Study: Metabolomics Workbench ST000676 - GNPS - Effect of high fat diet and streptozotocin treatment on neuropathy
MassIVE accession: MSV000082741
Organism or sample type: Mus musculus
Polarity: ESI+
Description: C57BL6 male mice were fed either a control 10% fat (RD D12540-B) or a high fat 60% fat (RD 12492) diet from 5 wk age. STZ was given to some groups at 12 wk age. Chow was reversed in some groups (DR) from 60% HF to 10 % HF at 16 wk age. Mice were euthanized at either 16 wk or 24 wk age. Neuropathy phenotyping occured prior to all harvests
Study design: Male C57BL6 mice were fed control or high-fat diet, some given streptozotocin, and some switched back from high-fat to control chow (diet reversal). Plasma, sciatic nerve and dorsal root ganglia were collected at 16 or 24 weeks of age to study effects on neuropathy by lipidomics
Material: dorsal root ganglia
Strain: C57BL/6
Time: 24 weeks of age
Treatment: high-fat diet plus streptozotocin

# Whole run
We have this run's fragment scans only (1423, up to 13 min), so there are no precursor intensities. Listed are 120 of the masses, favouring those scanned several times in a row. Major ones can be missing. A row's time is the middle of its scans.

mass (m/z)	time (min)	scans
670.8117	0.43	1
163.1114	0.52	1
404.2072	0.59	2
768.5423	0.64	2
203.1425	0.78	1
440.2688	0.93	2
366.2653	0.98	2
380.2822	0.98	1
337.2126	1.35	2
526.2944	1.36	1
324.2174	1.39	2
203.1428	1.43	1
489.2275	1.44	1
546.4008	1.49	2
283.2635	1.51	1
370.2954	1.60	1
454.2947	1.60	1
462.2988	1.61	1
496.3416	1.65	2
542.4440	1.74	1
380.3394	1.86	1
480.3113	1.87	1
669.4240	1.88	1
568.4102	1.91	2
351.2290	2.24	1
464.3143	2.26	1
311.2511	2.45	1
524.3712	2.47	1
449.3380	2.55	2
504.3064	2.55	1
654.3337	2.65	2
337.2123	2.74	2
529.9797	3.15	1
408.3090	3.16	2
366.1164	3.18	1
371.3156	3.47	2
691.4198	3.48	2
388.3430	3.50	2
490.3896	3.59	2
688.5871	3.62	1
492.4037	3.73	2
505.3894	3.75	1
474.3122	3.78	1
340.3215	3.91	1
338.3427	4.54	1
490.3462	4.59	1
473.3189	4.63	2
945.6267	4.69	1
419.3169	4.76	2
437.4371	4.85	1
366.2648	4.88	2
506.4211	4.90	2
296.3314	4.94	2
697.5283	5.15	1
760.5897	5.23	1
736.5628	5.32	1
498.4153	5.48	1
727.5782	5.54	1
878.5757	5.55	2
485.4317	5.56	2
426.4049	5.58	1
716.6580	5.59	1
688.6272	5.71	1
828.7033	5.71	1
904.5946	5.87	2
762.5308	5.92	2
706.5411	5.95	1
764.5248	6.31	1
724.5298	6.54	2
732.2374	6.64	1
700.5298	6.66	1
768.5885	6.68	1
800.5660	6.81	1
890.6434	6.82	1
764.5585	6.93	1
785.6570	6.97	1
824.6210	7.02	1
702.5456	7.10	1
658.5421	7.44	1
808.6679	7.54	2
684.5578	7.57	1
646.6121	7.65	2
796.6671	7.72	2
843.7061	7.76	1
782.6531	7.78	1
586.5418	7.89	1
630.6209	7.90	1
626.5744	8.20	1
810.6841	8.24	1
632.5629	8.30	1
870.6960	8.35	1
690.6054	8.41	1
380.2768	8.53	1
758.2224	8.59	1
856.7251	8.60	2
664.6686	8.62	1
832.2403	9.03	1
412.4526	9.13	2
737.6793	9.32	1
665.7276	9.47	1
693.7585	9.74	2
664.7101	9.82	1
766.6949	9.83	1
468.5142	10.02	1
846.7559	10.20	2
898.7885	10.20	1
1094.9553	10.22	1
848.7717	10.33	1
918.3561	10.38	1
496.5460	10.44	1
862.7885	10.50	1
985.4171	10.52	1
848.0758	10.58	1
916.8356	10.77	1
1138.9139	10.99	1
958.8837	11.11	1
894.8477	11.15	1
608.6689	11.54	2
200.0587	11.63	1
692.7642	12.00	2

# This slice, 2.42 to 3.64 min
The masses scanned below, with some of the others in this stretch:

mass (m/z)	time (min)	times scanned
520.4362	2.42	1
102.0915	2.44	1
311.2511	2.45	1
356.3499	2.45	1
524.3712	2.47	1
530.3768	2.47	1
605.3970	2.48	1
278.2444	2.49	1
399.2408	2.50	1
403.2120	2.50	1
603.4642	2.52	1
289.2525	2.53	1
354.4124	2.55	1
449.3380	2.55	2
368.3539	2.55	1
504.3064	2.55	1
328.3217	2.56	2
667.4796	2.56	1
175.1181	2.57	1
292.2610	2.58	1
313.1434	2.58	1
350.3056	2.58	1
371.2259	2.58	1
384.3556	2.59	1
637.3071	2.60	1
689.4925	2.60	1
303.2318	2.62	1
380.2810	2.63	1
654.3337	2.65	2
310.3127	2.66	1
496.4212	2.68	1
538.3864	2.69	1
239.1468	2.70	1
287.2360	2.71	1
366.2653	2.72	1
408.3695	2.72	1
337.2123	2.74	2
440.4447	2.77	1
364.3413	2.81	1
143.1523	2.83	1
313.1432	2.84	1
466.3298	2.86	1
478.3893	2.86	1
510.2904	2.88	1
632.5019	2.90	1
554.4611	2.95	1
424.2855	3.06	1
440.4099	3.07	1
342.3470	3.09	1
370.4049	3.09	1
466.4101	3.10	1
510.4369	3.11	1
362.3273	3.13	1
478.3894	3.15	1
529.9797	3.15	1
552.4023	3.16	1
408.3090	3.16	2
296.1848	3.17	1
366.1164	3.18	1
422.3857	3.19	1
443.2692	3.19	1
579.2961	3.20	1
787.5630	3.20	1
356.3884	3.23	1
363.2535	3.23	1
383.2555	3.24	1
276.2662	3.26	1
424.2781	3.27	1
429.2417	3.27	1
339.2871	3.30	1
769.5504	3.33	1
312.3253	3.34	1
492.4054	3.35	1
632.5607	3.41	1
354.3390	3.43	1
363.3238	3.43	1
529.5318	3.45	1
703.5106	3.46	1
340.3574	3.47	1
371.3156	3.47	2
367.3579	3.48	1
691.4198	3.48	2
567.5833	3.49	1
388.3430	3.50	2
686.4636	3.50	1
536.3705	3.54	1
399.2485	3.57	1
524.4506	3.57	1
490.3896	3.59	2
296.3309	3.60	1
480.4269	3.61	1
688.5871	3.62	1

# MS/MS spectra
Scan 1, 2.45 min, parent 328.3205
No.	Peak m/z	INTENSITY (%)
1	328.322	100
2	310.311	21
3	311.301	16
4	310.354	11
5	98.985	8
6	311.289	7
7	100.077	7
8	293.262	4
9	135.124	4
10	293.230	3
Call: Ion formula probably C20H42NO2+.

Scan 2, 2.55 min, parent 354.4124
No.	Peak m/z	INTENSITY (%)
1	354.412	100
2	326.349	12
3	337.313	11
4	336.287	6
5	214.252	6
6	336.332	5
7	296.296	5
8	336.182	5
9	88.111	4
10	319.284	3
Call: By mass alone: 88.111 C5H14N+.

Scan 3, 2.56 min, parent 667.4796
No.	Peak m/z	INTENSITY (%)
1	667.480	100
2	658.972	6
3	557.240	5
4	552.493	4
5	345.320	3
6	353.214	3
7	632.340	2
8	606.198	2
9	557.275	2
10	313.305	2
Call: Unknown.

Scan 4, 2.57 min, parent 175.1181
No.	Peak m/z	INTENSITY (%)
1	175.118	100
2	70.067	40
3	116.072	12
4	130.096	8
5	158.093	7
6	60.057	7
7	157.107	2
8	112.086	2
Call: Ion formula probably C6H15N4O2+. A better scan would help confirm this.

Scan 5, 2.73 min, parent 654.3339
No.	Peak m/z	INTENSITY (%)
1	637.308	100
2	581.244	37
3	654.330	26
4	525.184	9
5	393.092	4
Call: Fragments: 637.308 C33H51O8P2+, 581.244 C29H43O8P2+. [M+NH4]+ of C33H50O8P2; best candidate, uncertain: CC(C)(C)c1ccc(OP2(=O)OCC3(CO2)COP(=O)(Oc2ccc(C(C)(C)C)cc2C(C)(C)C)OC3)c(C(C)(C)C)c1.
Possible structures for C33H50O8P2 [M+NH4]+ (probability): 0.63 CC(C)(C)c1ccc(OP2(=O)OCC3(CO2)COP(=O)(Oc2ccc(C(C)(C)C)cc2C(C)(C)C)OC3)c(C(C)(C)C)c1; 0.37 other

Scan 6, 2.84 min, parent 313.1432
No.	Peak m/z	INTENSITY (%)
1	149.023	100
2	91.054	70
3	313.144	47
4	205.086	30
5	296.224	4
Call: Fragment formulas: 205.086 C12H13O3+, 149.023 C8H5O3+, 91.054 C7H7+. [M+H]+ of C19H20O4; probably Benzyl butyl phthalate, CCCCOC(=O)c1ccccc1C(=O)OCc1ccccc1 or a near isomer. Class: Benzene and substituted derivatives.

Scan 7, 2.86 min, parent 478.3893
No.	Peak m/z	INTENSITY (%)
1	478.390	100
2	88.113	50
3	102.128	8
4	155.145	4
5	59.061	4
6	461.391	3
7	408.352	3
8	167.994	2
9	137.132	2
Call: The ion is C29H52NO4+. A better scan would help confirm this.

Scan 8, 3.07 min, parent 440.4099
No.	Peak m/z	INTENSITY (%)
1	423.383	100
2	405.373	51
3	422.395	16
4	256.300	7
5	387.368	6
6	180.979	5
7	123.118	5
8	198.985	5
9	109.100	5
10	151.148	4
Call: Formula candidates: C27H54NO3+, score 0.93. If C27H54NO3+: peaks explained: 423.383 C27H51O3+, 405.373 C27H49O2+, 256.300 C17H38N+. Losses from the precursor: NH3 to 423.383, H2O + NH3 to 405.373.

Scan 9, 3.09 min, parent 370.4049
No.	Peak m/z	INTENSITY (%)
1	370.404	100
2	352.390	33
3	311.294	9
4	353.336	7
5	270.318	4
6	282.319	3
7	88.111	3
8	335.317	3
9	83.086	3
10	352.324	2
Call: Ion formula probably C24H52NO+. A better scan would help confirm this.

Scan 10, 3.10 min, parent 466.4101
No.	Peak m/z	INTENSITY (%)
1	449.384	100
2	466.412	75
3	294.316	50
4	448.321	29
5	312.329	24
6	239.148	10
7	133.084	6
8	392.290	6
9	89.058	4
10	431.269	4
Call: Fragments: 449.384 C25H53O6+, 239.148 C10H23O6+. Tentatively CCCCCCCCCCCCCCCOCCOCCOCCOCCOCCO or a related isomer (C25H52O6, [M+NH4]+).

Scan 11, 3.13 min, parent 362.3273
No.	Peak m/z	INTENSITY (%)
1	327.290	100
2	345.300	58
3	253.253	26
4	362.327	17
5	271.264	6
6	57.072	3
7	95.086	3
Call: Assigned product ions: 345.300 C20H41O4+, 327.290 C20H39O3+, 271.264 C17H35O2+, 253.253 C17H33O+. Likely the lipid MG 17:0 (C20H40O4, [M+NH4]+).

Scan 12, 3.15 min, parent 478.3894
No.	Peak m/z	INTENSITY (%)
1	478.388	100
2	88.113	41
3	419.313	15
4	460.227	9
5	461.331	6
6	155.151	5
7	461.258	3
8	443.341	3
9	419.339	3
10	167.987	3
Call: Peaks explained: 419.313 C26H43O4+, 88.113 C5H14N+. Ion formula probably C29H52NO4+. Class: Steroids and steroid derivatives.

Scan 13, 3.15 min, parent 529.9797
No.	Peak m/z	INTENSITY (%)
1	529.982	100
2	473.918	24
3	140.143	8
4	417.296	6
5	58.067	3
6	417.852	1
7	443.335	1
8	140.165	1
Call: Losses from the precursor: C4H8 to 473.918. By mass alone: 140.143 C9H18N+.

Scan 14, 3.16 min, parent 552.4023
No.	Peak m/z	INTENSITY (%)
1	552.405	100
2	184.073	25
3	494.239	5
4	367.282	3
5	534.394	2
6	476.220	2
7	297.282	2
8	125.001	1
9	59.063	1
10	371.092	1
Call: Assigned product ions: 534.394 C28H57NO6P+, 184.073 C5H15NO4P+. Likely formula C28H58NO7P ([M+H]+, ion C28H59NO7P+). Class: Glycerophospholipids.

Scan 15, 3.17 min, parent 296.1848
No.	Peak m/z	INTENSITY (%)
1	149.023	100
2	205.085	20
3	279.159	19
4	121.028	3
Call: Assigned product ions: 279.159 C16H23O4+, 149.023 C8H5O3+. Tentatively Dibutyl phthalate, CCCCOC(=O)c1ccccc1C(=O)OCCCC or a related isomer (C16H22O4, [M+NH4]+). Class: Benzene and substituted derivatives.

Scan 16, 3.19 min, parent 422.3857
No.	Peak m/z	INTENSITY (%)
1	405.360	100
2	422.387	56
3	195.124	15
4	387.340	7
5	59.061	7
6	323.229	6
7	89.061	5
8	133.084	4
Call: Ion formula probably C23H52NO5+. A better scan would help confirm this.

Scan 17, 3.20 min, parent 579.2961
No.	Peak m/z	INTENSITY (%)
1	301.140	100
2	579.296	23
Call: Ion formula probably C32H44NaO8+. A better scan would help confirm this.

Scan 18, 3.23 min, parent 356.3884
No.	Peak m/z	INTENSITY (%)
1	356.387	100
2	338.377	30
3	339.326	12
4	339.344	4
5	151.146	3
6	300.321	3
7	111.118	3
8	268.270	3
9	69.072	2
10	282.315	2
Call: Fragment formulas: 338.377 C23H48N+, 111.118 C8H15+. Ion formula probably C23H50NO+.
Possible structures for C23H49NO [M+H]+ (probability): 0.20 18-(pentylamino)octadecan-7-ol, CCCCCCC(O)CCCCCCCCCCCNCCCCC; 0.04 1-(10-methylundecylamino)undecan-2-ol, CCCCCCCCCC(O)CNCCCCCCCCCC(C)C; 0.03 20-(propylamino)icosan-1-ol, CCCNCCCCCCCCCCCCCCCCCCCCO; 0.73 other

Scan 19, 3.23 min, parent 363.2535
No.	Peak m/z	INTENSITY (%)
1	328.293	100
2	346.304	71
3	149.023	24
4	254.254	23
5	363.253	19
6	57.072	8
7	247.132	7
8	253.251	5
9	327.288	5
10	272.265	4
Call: Fragments: 247.132 C15H19O3+, 149.023 C8H5O3+. Ion formula probably C22H35O4+. Some main peaks are unassigned, so the spectrum may be mixed.

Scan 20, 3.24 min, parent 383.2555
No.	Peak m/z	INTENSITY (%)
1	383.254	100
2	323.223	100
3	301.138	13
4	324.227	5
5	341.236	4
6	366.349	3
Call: Formula candidates: C20H35N2O5+, score 0.10.

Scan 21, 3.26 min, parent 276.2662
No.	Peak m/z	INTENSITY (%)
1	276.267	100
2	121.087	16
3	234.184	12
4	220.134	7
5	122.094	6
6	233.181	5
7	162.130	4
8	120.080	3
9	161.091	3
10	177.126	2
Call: Unknown.

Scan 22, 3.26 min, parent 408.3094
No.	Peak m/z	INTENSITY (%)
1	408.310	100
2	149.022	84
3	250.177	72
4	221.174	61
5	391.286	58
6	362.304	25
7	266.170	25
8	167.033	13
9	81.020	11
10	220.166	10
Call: Ion formula probably C24H42NO4+. A better scan would help confirm this.

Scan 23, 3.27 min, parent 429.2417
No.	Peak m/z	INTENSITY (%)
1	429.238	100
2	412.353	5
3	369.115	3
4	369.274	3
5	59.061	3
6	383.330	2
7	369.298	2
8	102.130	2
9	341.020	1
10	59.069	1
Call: Ion formula probably C24H38KO4+. Another ion of the same compound would help confirm this.

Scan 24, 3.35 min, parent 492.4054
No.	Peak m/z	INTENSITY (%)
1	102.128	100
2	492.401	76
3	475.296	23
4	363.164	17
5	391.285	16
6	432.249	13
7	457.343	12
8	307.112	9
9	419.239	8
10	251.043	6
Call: Ion formula probably C30H54NO4+. A better scan would help confirm this.

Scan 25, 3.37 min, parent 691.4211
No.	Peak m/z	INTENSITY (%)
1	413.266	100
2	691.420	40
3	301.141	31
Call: The ion is C40H60NaO8+. A better scan would help confirm this.

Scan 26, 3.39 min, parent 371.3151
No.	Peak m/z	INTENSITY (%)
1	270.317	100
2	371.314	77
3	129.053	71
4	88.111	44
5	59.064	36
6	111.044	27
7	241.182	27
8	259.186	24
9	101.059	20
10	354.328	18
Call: The ion is C22H43O4+. A better scan would help confirm this. Some main peaks are unassigned, so the spectrum may be mixed.

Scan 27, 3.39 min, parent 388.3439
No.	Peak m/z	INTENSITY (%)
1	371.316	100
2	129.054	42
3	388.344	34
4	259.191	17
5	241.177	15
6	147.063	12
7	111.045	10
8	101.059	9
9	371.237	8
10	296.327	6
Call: Ion formula probably C22H46NO4+. Another ion of the same compound would help confirm this.

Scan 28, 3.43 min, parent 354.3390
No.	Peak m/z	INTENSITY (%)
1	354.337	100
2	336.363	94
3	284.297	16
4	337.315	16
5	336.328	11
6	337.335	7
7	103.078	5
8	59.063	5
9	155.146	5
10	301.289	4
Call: The ion is C22H44NO2+. A better scan would help confirm this.

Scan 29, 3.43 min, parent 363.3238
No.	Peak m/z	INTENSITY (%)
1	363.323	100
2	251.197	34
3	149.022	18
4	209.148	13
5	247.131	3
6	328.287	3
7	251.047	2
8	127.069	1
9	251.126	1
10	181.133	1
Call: Ion formula probably C22H44NaO2+. Another ion of the same compound would help confirm this.

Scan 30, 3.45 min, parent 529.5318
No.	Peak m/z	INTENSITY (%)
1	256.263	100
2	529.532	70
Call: Formula candidates: C32H69N2O3+, score 0.70. If right, neutral C32H68N2O3, [M+H]+.

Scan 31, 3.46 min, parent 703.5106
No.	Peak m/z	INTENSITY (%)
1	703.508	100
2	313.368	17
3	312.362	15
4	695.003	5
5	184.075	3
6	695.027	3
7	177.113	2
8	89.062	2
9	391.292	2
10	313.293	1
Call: Ion formula probably C40H72NaO8+. Another ion of the same compound would help confirm this.

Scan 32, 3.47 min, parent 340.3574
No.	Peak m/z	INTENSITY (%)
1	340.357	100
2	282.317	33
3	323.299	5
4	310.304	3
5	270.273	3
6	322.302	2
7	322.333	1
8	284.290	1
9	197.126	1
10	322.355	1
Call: Ion formula probably C22H46NO+. A better scan would help confirm this.

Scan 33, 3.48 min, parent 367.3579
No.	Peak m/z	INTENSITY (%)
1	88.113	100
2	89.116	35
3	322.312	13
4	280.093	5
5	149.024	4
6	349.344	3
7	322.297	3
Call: Ion formula probably C24H47O2+.

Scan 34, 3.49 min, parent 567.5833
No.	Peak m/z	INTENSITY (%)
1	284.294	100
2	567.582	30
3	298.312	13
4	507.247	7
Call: Assigned product ions: 298.312 C19H40NO+, 284.294 C18H38NO+. Ion formula probably C36H75N2O2+.

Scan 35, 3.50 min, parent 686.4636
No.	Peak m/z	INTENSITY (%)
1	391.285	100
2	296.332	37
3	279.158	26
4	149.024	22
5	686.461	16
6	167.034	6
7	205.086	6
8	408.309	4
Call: Ion formula probably C40H64NO8+. Another ion of the same compound would help confirm this.

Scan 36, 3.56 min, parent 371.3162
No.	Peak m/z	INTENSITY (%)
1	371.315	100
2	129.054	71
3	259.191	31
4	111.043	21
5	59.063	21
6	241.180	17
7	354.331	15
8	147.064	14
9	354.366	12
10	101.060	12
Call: [M+H]+ of C22H42O4; best candidate, uncertain: Di(2-ethylhexyl) adipate, CCCCC(CC)COC(=O)CCCCC(=O)OCC(CC)CCCC. Class: Fatty Acyls. A better scan would help confirm this.
Possible structures for C22H42O4 [M+H]+ (probability): 0.50 Di(2-ethylhexyl) adipate, CCCCC(CC)COC(=O)CCCCC(=O)OCC(CC)CCCC; 0.11 Dioctyl adipate, CCCCCCCCOC(=O)CCCCC(=O)OCCCCCCCC; 0.39 other

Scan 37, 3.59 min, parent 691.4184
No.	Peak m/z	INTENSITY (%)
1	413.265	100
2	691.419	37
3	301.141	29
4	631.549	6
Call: Ion formula probably C40H60NaO8+. A better scan would help confirm this.

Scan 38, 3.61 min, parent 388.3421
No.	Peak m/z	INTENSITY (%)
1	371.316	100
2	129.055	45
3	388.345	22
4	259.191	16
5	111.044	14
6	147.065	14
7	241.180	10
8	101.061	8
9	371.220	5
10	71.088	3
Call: Appears at about the same time as scan 36, and together they fit one molecule, C22H42O4, as [M+H]+ there and [M+NH4]+ here. Fragment formulas: 371.316 C22H43O4+, 259.191 C14H27O4+, 129.055 C6H9O3+, 111.044 C6H7O2+. [M+NH4]+ of C22H42O4, probably Di(2-ethylhexyl) adipate, CCCCC(CC)COC(=O)CCCCC(=O)OCC(CC)CCCC. Class: Fatty Acyls.
Possible structures for C22H42O4 [M+NH4]+ (probability): 0.85 Di(2-ethylhexyl) adipate, CCCCC(CC)COC(=O)CCCCC(=O)OCC(CC)CCCC; 0.07 Dioctyl adipate, CCCCCCCCOC(=O)CCCCC(=O)OCCCCCCCC; 0.08 other

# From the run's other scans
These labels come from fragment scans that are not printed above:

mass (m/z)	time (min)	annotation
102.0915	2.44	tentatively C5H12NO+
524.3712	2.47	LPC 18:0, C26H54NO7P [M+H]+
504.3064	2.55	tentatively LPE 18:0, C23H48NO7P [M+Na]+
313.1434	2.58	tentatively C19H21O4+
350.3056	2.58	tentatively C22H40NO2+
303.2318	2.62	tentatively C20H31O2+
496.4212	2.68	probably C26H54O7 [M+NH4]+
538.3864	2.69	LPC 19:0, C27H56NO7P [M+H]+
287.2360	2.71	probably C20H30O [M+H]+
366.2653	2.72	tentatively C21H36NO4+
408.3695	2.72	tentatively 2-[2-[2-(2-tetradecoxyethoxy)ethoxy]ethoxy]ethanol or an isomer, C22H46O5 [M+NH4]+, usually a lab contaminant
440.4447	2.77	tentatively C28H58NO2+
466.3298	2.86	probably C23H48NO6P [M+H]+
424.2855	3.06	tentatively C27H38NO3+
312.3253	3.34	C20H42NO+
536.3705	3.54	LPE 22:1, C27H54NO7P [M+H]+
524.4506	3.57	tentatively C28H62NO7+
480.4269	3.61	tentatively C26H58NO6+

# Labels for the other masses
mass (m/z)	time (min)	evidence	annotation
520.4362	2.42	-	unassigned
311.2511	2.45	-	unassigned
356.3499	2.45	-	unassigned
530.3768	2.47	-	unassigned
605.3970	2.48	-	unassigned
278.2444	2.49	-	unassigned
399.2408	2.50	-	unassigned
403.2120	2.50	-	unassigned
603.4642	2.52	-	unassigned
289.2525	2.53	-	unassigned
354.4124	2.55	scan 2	unassigned
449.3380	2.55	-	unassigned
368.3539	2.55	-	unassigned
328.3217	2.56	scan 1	tentatively C20H42NO2+
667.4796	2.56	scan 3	unassigned
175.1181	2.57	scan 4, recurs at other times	tentatively C6H15N4O2+ (perhaps background, or a peak's tail)
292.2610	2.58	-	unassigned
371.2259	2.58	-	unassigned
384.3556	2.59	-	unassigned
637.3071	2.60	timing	probably [M+H]+ of the molecule that gives 654.3337 (C33H50O8P2), usually a lab contaminant
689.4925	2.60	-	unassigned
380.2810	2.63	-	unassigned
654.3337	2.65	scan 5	tentatively CC(C)(C)c1ccc(OP2(=O)OCC3(CO2)COP(=O)(Oc2ccc(C(C)(C)C)cc2C(C)(C)C)OC3)c(C(C)(C)C)c1, C33H50O8P2 [M+NH4]+, usually a lab contaminant
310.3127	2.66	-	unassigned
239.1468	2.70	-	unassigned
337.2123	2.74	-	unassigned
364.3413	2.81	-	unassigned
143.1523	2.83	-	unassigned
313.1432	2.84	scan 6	likely Benzyl butyl phthalate or an isomer, C19H20O4 [M+H]+, usually a lab contaminant
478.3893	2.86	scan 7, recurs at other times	probably C29H52NO4+ (perhaps background, or a peak's tail)
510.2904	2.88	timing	probably [M+2Na-H]+ of the molecule that gives 466.3298 (C23H48NO6P)
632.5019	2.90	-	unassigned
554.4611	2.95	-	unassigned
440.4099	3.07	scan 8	unassigned
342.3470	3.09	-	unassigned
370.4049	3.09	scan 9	tentatively C24H52NO+
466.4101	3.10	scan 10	tentatively CCCCCCCCCCCCCCCOCCOCCOCCOCCOCCO or an isomer, C25H52O6 [M+NH4]+, usually a lab contaminant
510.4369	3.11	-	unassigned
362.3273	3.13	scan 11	likely MG 17:0, C20H40O4 [M+NH4]+
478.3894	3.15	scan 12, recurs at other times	tentatively C29H52NO4+ (perhaps background, or a peak's tail)
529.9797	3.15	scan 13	unassigned
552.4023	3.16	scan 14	probably C28H58NO7P [M+H]+
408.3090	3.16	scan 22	tentatively C24H42NO4+
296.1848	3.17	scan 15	tentatively Dibutyl phthalate or an isomer, C16H22O4 [M+NH4]+, usually a lab contaminant
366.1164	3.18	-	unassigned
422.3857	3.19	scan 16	tentatively C23H52NO5+
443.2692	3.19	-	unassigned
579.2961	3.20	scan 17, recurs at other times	tentatively C32H44NaO8+ (perhaps background, or a peak's tail)
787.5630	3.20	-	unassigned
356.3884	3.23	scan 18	tentatively C23H50NO+
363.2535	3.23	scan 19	tentatively C22H35O4+ (the spectrum may be mixed)
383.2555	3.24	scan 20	unassigned
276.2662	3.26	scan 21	unassigned
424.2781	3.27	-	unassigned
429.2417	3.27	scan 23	tentatively C24H38KO4+
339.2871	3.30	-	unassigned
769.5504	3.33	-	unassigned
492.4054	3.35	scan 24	tentatively C30H54NO4+
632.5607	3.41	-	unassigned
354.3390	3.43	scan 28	probably C22H44NO2+
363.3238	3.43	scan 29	tentatively C22H44NaO2+
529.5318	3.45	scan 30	unassigned
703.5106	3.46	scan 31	tentatively C40H72NaO8+
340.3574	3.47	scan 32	tentatively C22H46NO+
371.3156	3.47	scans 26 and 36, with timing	probably [M+H]+ of the molecule that gives 388.3430 (likely Di(2-ethylhexyl) adipate), usually a lab contaminant
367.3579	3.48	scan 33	tentatively C24H47O2+
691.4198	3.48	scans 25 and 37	probably C40H60NaO8+
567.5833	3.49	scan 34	tentatively C36H75N2O2+
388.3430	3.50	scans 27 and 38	likely Di(2-ethylhexyl) adipate, C22H42O4 [M+NH4]+, usually a lab contaminant
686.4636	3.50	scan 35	tentatively C40H64NO8+
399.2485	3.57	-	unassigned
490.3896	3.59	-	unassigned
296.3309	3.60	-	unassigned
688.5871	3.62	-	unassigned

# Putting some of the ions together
- At 2.65 min, 2 masses probably come from one molecule, tentatively CC(C)(C)c1ccc(OP2(=O)OCC3(CO2)COP(=O)(Oc2ccc(C(C)(C)C)cc2C(C)(C)C)OC3)c(C(C)(C)C)c1 (C33H50O8P2), usually a lab contaminant: 654.3337 [M+NH4]+ and 637.3071 [M+H]+.
- At 2.86 min, 2 masses probably come from one molecule, C23H48NO6P: 466.3298 [M+H]+ and 510.2904 [M+2Na-H]+.
- At 3.50 min, 2 masses probably come from one molecule, likely Di(2-ethylhexyl) adipate (C22H42O4), usually a lab contaminant: 388.3430 [M+NH4]+ and 371.3156 [M+H]+.